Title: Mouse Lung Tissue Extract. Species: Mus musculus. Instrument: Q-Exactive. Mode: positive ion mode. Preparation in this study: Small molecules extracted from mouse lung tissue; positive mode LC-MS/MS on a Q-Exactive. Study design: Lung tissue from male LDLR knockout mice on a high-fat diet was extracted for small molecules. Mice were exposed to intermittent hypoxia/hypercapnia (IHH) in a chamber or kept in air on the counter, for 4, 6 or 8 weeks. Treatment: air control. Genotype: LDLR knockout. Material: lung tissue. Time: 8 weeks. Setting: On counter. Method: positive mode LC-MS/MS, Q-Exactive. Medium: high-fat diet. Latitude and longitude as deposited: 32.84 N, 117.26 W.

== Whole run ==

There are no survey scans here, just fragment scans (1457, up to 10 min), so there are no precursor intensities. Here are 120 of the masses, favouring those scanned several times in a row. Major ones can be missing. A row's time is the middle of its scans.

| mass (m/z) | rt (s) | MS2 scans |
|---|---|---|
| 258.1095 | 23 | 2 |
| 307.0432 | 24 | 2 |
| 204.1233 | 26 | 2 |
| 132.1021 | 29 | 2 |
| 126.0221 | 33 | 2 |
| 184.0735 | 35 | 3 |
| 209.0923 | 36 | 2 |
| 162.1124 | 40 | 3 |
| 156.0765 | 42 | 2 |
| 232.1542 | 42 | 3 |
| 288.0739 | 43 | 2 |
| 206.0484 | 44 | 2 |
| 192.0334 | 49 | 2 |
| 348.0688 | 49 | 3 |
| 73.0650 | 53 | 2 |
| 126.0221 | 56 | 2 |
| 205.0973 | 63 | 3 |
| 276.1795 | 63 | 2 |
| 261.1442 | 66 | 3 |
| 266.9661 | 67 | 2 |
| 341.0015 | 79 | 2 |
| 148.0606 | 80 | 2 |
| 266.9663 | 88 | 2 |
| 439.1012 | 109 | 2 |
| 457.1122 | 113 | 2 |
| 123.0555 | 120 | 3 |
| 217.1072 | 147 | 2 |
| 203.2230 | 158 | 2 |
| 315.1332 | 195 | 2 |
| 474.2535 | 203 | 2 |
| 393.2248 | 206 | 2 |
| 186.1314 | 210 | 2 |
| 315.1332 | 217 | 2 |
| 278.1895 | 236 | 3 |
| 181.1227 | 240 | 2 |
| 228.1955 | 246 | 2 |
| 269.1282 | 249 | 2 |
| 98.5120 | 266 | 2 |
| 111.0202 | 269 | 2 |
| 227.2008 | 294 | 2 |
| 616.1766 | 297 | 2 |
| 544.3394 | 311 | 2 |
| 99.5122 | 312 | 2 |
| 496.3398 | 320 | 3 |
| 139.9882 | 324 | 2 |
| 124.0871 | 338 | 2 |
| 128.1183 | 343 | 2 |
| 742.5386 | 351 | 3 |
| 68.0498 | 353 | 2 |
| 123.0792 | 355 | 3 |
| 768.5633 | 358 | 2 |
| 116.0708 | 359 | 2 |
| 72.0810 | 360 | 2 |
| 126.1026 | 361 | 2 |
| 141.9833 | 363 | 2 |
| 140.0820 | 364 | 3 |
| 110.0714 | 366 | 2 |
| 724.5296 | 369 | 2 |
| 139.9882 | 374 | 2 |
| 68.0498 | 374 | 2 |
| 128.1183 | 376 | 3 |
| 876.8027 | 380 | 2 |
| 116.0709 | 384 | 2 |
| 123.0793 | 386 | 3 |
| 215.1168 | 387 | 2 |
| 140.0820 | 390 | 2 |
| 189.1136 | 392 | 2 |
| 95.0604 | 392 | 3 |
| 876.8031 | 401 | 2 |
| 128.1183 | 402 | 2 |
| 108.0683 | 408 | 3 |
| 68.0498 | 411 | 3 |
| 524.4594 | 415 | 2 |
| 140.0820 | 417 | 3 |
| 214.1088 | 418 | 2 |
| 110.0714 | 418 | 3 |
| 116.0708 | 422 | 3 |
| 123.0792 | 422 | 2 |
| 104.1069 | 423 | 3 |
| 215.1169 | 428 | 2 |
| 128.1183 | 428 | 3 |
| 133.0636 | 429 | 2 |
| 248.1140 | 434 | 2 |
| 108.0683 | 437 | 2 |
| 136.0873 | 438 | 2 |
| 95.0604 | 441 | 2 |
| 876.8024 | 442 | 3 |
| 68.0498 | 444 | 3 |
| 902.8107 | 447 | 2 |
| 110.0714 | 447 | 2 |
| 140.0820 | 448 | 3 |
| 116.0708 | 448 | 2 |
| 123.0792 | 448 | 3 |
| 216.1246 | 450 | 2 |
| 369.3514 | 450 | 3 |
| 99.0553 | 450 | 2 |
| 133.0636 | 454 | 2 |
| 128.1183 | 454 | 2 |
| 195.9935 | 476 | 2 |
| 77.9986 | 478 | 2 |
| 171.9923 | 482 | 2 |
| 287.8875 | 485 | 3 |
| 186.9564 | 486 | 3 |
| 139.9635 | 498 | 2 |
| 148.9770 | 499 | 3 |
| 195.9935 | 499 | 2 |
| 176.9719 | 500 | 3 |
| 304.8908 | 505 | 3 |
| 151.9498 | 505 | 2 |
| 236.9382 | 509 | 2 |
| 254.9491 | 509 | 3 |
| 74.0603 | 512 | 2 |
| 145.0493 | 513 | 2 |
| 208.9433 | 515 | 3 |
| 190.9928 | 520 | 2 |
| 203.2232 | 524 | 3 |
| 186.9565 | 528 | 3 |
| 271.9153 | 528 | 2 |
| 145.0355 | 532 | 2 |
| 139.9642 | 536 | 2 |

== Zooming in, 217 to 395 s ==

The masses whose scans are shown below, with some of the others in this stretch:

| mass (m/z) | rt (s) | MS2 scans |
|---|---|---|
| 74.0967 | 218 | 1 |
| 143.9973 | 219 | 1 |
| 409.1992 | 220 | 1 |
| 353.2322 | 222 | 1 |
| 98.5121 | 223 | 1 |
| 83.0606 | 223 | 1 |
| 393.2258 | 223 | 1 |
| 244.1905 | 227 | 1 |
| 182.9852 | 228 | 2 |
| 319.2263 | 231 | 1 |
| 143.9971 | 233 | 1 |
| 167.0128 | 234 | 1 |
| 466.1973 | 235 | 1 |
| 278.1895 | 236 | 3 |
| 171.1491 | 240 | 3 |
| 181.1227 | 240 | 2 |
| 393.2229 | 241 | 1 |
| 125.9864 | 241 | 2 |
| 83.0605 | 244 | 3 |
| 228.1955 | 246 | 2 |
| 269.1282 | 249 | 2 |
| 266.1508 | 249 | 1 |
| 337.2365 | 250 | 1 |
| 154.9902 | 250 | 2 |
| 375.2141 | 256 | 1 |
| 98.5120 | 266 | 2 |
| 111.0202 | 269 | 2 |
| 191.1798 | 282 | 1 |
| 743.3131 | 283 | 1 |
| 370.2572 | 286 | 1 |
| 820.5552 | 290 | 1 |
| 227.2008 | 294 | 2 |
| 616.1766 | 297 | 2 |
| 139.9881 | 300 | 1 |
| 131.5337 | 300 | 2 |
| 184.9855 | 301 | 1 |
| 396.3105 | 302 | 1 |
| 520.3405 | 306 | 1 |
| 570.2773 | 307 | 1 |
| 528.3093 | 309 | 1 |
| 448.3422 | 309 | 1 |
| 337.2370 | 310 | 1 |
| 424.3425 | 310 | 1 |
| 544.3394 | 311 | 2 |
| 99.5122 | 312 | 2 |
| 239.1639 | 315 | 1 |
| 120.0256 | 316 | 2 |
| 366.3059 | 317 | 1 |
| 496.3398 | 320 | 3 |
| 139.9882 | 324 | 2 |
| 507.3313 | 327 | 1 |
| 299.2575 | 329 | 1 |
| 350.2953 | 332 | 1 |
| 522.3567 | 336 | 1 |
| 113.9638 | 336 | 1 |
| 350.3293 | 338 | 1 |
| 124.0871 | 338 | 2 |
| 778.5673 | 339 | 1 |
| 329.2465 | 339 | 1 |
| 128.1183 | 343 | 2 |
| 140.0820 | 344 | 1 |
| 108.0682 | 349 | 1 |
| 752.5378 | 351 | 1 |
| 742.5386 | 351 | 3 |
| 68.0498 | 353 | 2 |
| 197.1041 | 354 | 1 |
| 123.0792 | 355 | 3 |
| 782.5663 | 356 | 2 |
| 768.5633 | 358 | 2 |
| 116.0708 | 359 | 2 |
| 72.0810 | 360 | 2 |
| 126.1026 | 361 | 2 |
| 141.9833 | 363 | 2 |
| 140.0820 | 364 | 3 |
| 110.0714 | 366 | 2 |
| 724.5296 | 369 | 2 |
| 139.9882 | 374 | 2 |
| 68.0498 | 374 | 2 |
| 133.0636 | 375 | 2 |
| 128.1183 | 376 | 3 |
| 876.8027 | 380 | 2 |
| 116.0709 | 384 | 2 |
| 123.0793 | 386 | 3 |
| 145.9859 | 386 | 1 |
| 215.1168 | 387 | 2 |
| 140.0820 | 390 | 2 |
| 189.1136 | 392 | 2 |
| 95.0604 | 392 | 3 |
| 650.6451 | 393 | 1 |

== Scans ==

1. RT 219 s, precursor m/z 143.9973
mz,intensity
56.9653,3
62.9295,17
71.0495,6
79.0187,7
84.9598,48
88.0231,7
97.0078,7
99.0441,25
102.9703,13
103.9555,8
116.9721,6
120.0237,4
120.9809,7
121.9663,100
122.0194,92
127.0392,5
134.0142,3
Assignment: Likely inorganic or metal-containing ion. This scan alone may not settle the call.

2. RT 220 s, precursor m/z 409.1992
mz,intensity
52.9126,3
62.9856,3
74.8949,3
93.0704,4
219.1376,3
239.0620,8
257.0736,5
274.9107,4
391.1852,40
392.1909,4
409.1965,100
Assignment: Best ion formula, uncertain: C23H30NaO5+. This scan alone may not settle the call.

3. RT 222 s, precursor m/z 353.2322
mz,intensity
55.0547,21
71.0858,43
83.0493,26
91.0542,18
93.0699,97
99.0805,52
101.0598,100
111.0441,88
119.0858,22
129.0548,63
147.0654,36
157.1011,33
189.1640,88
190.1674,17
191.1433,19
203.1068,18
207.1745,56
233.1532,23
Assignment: [M+H]+ of C20H32O5; a weak lead is PGI2, CCCCCC(O)C=CC1C(O)CC2OC(=CCCCC(=O)O)CC21 or something close to it.
Peak formulas, by exact mass: 55.0547 C4H7+ | 71.0858 C5H11+ | 83.0493 C5H7O+ | 91.0542 C7H7+ | 93.0699 C7H9+ | 99.0805 C6H11O+ | 101.0598 C5H9O2+ | 111.0441 C6H7O2+ | 119.0858 C9H11+ | 129.0548 C6H9O3+ | 147.0654 C6H11O4+ | 157.1011 C12H13+ | 189.1640 C14H21+ | 191.1433 C13H19O+ | 207.1745 C14H23O+ | 233.1532 C15H21O2+

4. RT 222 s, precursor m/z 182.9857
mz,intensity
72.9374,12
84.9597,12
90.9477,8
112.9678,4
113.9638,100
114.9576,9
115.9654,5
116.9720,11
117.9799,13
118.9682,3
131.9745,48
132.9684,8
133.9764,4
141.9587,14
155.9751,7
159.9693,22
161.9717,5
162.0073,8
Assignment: Likely inorganic or metal-containing ion.

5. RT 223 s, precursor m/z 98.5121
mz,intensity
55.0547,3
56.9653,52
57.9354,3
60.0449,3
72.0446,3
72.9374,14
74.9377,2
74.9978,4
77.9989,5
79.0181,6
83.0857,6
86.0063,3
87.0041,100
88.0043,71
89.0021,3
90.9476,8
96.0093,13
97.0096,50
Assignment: Not annotated.

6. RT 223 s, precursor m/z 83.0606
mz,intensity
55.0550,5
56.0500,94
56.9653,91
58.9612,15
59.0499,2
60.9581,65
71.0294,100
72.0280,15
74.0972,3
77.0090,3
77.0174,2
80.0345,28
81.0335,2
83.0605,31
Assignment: Best ion formula, uncertain: C4H7N2+. The call may need more than this one scan. Much of the strong signal is not assigned to this ion.

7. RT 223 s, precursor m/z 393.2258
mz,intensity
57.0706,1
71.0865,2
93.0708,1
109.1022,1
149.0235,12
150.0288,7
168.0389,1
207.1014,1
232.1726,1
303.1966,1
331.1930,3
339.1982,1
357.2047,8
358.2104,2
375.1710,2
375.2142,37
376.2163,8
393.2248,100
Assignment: Tentatively 6-keto-PGF1a, CCCCCC(O)C=CC1C(O)CC(O)C1CC(=O)CCCCC(=O)O (C20H34O6, [M+Na]+). Likely class: Fatty Acyls.
Ranked candidates for C20H34O6 [M+Na]+: 6-keto-PGF1a, CCCCCC(O)C=CC1C(O)CC(O)C1CC(=O)CCCCC(=O)O 60% | TXB2, CCCCCC(O)C=CC1OC(O)CC(O)C1CC=CCCCC(=O)O 12% | 19R-Hydroxy-PGE1, CC(O)CCCC(O)C=CC1C(O)CC(=O)C1CCCCCCC(=O)O 6% | not listed 22%
Peak formulas, by exact mass: 71.0865 C5H11+ | 149.0235 C8H5O3+ | 375.2142 C20H32NaO5+ (H2O lost) | 393.2248 precursor

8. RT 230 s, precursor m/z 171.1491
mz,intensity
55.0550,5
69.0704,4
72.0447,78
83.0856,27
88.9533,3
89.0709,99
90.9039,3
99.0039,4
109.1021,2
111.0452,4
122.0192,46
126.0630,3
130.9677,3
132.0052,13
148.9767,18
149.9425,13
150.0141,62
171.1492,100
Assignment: Tentatively 3-Cyclohexyl-1,1-dimethylurea, CN(C)C(=O)NC1CCCCC1 (C9H18N2O, [M+H]+).
Ranked candidates for C9H18N2O [M+H]+: 3-Cyclohexyl-1,1-dimethylurea, CN(C)C(=O)NC1CCCCC1 62% | not listed 38%
Peak formulas, by exact mass: 55.0550 C4H7+ | 69.0704 C5H9+ | 72.0447 C3H6NO+ (C6H13N lost) | 83.0856 C6H11+ (C3H8N2O lost) | 89.0709 C3H9N2O+ (C6H10 lost) | 171.1492 precursor

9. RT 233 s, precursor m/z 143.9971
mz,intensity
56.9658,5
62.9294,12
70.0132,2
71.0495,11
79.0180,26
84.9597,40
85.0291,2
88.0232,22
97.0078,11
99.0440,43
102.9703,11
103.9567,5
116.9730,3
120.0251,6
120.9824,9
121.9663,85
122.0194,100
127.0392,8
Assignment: Likely inorganic or metal-containing ion. This scan alone may not settle the call.

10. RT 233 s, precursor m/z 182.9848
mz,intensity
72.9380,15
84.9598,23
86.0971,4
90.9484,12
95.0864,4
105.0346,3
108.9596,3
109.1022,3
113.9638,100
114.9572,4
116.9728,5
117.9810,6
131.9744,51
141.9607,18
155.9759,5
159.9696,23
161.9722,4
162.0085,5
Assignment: Likely inorganic or metal-containing ion.

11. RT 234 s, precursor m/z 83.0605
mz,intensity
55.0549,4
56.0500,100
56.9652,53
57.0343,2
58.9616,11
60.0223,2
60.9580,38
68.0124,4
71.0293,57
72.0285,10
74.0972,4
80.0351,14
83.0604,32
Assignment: Best ion formula, uncertain: C4H7N2+. The call may need more than this one scan. Much of the strong signal is not assigned to this ion.

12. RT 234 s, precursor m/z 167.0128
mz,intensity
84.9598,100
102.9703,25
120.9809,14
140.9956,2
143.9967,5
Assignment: Reads as calcium adduct ion (CaC5H7N2O2+).

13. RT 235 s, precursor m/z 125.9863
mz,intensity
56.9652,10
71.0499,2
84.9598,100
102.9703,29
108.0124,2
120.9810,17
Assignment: Reads as calcium adduct ion (CaC3H4NO2+).

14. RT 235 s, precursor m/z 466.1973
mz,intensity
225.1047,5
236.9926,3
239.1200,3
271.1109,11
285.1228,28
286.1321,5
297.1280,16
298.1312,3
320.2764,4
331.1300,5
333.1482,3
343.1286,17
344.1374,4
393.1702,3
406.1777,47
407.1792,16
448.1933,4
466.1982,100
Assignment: Likely formula C25H27N3O6 ([M+H]+, ion C25H28N3O6+). Likely class: Tetrapyrroles and derivatives.
Peak formulas, by exact mass: 271.1109 C20H15O+ | 285.1228 C16H17N2O3+ | 297.1280 C22H17O+ | 331.1300 C17H19N2O5+ | 333.1482 C22H21O3+ | 343.1286 C18H19N2O5+ | 393.1702 C24H25O5+ (CH3N3O lost) | 406.1777 C23H24N3O4+ (C2H4O2 lost) | 466.1982 precursor

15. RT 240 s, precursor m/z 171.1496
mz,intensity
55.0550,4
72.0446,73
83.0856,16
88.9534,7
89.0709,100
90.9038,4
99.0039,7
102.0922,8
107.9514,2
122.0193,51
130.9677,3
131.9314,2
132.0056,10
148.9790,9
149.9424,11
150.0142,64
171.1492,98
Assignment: Tentatively 3-Cyclohexyl-1,1-dimethylurea, CN(C)C(=O)NC1CCCCC1 (C9H18N2O, [M+H]+).
Ranked candidates for C9H18N2O [M+H]+: 3-Cyclohexyl-1,1-dimethylurea, CN(C)C(=O)NC1CCCCC1 62% | not listed 38%
Peak formulas, by exact mass: 55.0550 C4H7+ | 72.0446 C3H6NO+ (C6H13N lost) | 83.0856 C6H11+ (C3H8N2O lost) | 89.0709 C3H9N2O+ (C6H10 lost) | 102.0922 C5H12NO+ (C4H7N lost) | 171.1492 precursor

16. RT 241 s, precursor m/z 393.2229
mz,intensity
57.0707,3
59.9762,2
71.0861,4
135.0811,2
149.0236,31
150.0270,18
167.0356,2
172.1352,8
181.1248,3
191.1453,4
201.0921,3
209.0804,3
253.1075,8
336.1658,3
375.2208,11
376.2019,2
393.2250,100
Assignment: Likely formula C20H34O6 ([M+Na]+, ion C20H34NaO6+).
Peak formulas, by exact mass: 57.0707 C4H9+ | 71.0861 C5H11+ | 135.0811 C9H11O+ | 149.0236 C8H5O3+ | 201.0921 C13H13O2+ | 209.0804 C11H13O4+ | 253.1075 C13H17O5+ | 393.2250 precursor

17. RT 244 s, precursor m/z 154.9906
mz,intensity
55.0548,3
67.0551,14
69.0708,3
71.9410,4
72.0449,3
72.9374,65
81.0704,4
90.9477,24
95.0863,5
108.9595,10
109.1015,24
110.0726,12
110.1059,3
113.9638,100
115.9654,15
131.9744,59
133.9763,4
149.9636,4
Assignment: Likely inorganic or metal-containing ion.

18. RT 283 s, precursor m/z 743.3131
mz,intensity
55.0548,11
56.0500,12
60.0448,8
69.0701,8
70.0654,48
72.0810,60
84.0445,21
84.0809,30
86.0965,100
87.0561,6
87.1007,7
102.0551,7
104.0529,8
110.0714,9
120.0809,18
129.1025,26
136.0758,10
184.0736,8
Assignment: By mass alone: 120.0809 C8H10N+, 102.0551 C4H8NO2+, 87.0561 C3H7N2O+, 86.0965 C5H12N+, 84.0809 C5H10N+, 84.0445 C4H6NO+, 72.0810 C4H10N+, 70.0654 C4H8N+, 69.0701 C5H9+, 60.0448 C2H6NO+, 56.0500 C3H6N+, 55.0548 C4H7+.

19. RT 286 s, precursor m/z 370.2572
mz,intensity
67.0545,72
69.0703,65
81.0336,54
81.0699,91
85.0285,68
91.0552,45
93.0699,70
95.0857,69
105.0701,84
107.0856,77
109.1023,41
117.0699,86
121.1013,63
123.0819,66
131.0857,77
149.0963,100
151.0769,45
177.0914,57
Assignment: A weak lead: CAR 13:2;O, C20H35NO5, [M+H]+.
Peak formulas, by exact mass: 67.0545 C5H7+ | 69.0703 C5H9+ | 81.0336 C5H5O+ | 81.0699 C6H9+ | 85.0285 C4H5O2+ | 91.0552 C7H7+ | 93.0699 C7H9+ | 95.0857 C7H11+ | 105.0701 C8H9+ | 107.0856 C8H11+ | 109.1023 C8H13+ | 117.0699 C9H9+ | 121.1013 C9H13+ | 131.0857 C10H11+ | 149.0963 C10H13O+ | 177.0914 C11H13O2+

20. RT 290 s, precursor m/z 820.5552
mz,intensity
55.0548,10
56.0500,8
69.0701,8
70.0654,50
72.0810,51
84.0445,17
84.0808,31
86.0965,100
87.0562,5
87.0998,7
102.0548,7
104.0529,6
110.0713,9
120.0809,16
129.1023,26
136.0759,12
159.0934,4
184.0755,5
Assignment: By mass alone: 120.0809 C8H10N+, 102.0548 C4H8NO2+, 86.0965 C5H12N+, 84.0808 C5H10N+, 84.0445 C4H6NO+, 72.0810 C4H10N+, 70.0654 C4H8N+, 69.0701 C5H9+, 56.0500 C3H6N+, 55.0548 C4H7+.

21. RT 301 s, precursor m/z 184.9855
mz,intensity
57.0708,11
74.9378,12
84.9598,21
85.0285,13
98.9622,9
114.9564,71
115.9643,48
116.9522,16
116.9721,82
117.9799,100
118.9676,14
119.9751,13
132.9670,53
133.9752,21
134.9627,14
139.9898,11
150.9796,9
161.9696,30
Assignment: Likely inorganic or metal-containing ion.

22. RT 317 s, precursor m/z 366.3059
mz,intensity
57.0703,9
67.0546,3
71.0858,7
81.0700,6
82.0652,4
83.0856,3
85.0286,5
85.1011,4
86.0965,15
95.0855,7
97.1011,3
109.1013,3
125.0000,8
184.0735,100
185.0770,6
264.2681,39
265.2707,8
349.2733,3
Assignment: By mass alone: 95.0855 C7H11+, 86.0965 C5H12N+, 85.0286 C4H5O2+, 81.0700 C6H9+, 71.0858 C5H11+, 57.0703 C4H9+.

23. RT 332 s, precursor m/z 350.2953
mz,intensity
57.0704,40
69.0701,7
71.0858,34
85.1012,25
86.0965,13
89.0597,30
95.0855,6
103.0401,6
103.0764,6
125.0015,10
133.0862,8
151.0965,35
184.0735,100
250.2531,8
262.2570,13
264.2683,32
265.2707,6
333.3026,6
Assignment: By mass alone: 103.0764 C5H11O2+, 95.0855 C7H11+, 89.0597 C4H9O2+, 86.0965 C5H12N+, 85.1012 C6H13+, 71.0858 C5H11+, 69.0701 C5H9+, 57.0704 C4H9+.

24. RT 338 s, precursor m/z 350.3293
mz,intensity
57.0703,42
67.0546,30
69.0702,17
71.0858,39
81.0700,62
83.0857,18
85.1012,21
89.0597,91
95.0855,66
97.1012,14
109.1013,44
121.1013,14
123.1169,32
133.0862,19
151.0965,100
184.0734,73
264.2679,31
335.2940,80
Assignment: By mass alone: 123.1169 C9H15+, 121.1013 C9H13+, 109.1013 C8H13+, 97.1012 C7H13+, 95.0855 C7H11+, 89.0597 C4H9O2+, 85.1012 C6H13+, 83.0857 C6H11+, 81.0700 C6H9+, 71.0858 C5H11+, 69.0702 C5H9+, 67.0546 C5H7+, 57.0703 C4H9+.

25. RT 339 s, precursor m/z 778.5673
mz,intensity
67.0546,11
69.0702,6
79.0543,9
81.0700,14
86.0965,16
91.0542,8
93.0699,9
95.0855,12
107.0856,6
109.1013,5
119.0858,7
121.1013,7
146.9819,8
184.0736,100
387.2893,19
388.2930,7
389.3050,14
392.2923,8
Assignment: Best ion formula, uncertain: C45H79NO7P+. Likely class: Glycerophospholipids. What was isolated is the M+2 isotope of that ion.

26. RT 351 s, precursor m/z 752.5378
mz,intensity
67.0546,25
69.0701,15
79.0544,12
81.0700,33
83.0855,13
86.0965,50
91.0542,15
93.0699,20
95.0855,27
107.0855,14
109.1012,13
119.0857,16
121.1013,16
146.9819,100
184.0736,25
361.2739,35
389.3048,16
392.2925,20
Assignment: By mass alone: 121.1013 C9H13+, 119.0857 C9H11+, 109.1012 C8H13+, 107.0855 C8H11+, 95.0855 C7H11+, 93.0699 C7H9+, 91.0542 C7H7+, 86.0965 C5H12N+, 83.0855 C6H11+, 81.0700 C6H9+, 79.0544 C6H7+, 69.0701 C5H9+, 67.0546 C5H7+.

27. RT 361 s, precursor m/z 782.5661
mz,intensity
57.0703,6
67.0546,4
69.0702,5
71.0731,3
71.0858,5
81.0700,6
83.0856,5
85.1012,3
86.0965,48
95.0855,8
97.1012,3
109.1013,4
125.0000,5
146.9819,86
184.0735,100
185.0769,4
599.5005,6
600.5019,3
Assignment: Composition C42H82NNaO8P+; not identified further. Likely class: Glycerophospholipids.
Peak formulas, by exact mass: 57.0703 C4H9+ | 69.0702 C5H9+ | 71.0858 C5H11+ | 81.0700 C6H9+ | 83.0856 C6H11+ | 86.0965 C5H12N+ | 95.0855 C7H11+ | 109.1013 C8H13+ | 146.9819 C2H5NaO4P+

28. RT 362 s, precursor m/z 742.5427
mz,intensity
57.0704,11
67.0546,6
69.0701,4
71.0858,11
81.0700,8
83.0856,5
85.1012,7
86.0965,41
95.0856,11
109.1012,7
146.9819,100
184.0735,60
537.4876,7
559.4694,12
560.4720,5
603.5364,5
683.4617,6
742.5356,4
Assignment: Best ion formula, uncertain: C41H77NO8P+.
Peak formulas, by exact mass: 57.0704 C4H9+ | 67.0546 C5H7+ | 69.0701 C5H9+ | 71.0858 C5H11+ | 81.0700 C6H9+ | 83.0856 C6H11+ | 85.1012 C6H13+ | 86.0965 C5H12N+ | 95.0856 C7H11+ | 109.1012 C8H13+ | 184.0735 C5H15NO4P+ | 537.4876 C34H65O4+ | 559.4694 C36H63O4+ | 603.5364 C39H71O4+ | 683.4617 C38H68O8P+ (C3H9N lost) | 742.5356 precursor

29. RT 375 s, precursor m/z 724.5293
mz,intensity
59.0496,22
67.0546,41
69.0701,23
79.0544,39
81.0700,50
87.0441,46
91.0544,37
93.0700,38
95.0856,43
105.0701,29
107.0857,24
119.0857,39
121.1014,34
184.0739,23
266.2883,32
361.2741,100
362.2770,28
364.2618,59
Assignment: Composition C41H75NO7P+; not identified further. Likely class: Glycerophospholipids.
Peak formulas, by exact mass: 59.0496 C3H7O+ | 67.0546 C5H7+ | 69.0701 C5H9+ | 79.0544 C6H7+ | 81.0700 C6H9+ | 87.0441 C4H7O2+ | 91.0544 C7H7+ | 93.0700 C7H9+ | 95.0856 C7H11+ | 105.0701 C8H9+ | 107.0857 C8H11+ | 119.0857 C9H11+ | 121.1014 C9H13+ | 184.0739 C5H15NO4P+ | 361.2741 C23H37O3+

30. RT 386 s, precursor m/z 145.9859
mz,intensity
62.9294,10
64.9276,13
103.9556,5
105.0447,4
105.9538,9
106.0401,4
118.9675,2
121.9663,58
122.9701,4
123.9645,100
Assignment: Likely inorganic or metal-containing ion.

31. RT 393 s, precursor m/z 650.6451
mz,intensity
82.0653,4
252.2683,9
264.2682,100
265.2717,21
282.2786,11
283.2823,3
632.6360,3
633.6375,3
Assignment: [M+H]+ of Cer 18:1;O2/24:0, C42H83NO3 (rule-based lipid annotation). Double-bond positions are not determined.
Peak formulas, by exact mass: 252.2683 C17H34N+ | 264.2682 C18H34N+ | 282.2786 C18H36NO+

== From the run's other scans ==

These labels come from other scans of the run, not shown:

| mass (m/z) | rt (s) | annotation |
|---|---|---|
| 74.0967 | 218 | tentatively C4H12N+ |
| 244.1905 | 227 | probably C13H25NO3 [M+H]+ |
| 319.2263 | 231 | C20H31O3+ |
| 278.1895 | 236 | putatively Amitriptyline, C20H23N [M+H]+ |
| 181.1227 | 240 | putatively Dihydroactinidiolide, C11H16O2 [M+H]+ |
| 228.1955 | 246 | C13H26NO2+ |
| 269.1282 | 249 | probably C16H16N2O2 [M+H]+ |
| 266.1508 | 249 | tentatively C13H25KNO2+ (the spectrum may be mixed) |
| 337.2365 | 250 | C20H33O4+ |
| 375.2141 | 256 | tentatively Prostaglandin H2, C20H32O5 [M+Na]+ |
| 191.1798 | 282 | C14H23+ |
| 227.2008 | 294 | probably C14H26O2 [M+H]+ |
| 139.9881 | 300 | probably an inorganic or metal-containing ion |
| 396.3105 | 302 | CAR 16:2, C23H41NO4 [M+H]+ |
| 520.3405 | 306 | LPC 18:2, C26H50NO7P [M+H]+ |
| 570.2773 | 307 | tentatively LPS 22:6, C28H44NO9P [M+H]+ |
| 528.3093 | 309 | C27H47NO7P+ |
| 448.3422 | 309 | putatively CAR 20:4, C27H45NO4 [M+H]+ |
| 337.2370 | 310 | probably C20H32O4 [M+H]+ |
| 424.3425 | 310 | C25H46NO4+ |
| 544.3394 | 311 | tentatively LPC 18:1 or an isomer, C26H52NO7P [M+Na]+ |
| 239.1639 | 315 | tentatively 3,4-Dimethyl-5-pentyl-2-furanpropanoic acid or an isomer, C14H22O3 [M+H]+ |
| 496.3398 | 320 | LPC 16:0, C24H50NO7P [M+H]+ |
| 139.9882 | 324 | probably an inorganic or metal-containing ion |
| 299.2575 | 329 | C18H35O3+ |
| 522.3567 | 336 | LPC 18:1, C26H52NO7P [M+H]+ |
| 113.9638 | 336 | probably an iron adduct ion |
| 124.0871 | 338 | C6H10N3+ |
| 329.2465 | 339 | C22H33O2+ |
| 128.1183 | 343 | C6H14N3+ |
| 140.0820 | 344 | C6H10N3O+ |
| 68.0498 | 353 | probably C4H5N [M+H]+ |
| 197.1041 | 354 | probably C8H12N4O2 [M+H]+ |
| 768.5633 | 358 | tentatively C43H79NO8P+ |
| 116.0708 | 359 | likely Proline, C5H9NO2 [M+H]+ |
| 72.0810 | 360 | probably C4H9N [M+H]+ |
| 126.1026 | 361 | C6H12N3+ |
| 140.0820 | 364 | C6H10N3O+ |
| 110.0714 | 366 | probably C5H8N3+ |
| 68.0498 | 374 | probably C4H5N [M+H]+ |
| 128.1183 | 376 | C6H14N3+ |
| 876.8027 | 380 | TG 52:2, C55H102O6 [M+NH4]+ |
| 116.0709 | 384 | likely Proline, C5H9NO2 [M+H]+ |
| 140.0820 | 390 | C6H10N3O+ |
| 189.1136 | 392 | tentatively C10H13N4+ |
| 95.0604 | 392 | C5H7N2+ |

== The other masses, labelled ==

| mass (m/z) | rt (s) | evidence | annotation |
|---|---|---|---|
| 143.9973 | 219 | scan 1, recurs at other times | probably an inorganic or metal-containing ion (perhaps background, or a peak's tail) |
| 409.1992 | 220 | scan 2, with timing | tentatively C23H30NaO5+, though it may just be [M+K]+ of the molecule that gives 393.2258 (tentatively 6-keto-PGF1a) |
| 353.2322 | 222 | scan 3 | tentatively PGI2 or an isomer, C20H32O5 [M+H]+ |
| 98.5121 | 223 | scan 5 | unknown |
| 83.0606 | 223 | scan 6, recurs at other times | tentatively C4H7N2+ (the spectrum may be mixed) (perhaps background, or a peak's tail) |
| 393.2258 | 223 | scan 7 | tentatively 6-keto-PGF1a, C20H34O6 [M+Na]+ |
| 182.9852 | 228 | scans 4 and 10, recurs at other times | probably an inorganic or metal-containing ion (perhaps background, or a peak's tail) |
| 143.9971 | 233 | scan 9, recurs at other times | probably an inorganic or metal-containing ion (perhaps background, or a peak's tail) |
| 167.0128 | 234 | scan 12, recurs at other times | probably a calcium adduct ion (perhaps background, or a peak's tail) |
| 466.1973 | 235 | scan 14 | probably C25H27N3O6 [M+H]+ |
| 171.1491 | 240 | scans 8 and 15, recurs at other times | tentatively 3-Cyclohexyl-1,1-dimethylurea, C9H18N2O [M+H]+ (perhaps background, or a peak's tail) |
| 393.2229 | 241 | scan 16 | probably C20H34O6 [M+Na]+ |
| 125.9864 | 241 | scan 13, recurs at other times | probably a calcium adduct ion (perhaps background, or a peak's tail) |
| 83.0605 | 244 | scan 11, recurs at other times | tentatively C4H7N2+ (the spectrum may be mixed) (perhaps background, or a peak's tail) |
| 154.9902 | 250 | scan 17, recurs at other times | probably an inorganic or metal-containing ion (perhaps background, or a peak's tail) |
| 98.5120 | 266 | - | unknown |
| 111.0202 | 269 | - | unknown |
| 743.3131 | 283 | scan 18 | unknown |
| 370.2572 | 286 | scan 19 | tentatively CAR 13:2;O, C20H35NO5 [M+H]+ |
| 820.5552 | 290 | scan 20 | unknown |
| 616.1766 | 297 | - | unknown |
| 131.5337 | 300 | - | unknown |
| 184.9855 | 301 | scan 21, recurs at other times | probably an inorganic or metal-containing ion (perhaps background, or a peak's tail) |
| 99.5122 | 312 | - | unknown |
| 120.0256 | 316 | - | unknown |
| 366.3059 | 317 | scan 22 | unknown |
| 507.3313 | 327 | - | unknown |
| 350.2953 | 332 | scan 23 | unknown |
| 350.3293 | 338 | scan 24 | unknown |
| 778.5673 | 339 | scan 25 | perhaps an isotope peak of C45H79NO7P+ |
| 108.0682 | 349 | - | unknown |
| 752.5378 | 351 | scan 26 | unknown |
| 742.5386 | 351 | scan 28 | tentatively C41H77NO8P+ |
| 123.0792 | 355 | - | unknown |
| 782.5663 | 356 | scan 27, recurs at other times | C42H82NNaO8P+ (perhaps background, or a peak's tail) |
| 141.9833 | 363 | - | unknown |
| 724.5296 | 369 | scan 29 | C41H75NO7P+ |
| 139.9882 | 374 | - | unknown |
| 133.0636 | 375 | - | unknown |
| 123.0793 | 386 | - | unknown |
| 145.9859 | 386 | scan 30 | probably an inorganic or metal-containing ion |
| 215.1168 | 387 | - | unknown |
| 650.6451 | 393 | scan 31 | Cer 18:1;O2/24:0, C42H83NO3 [M+H]+ |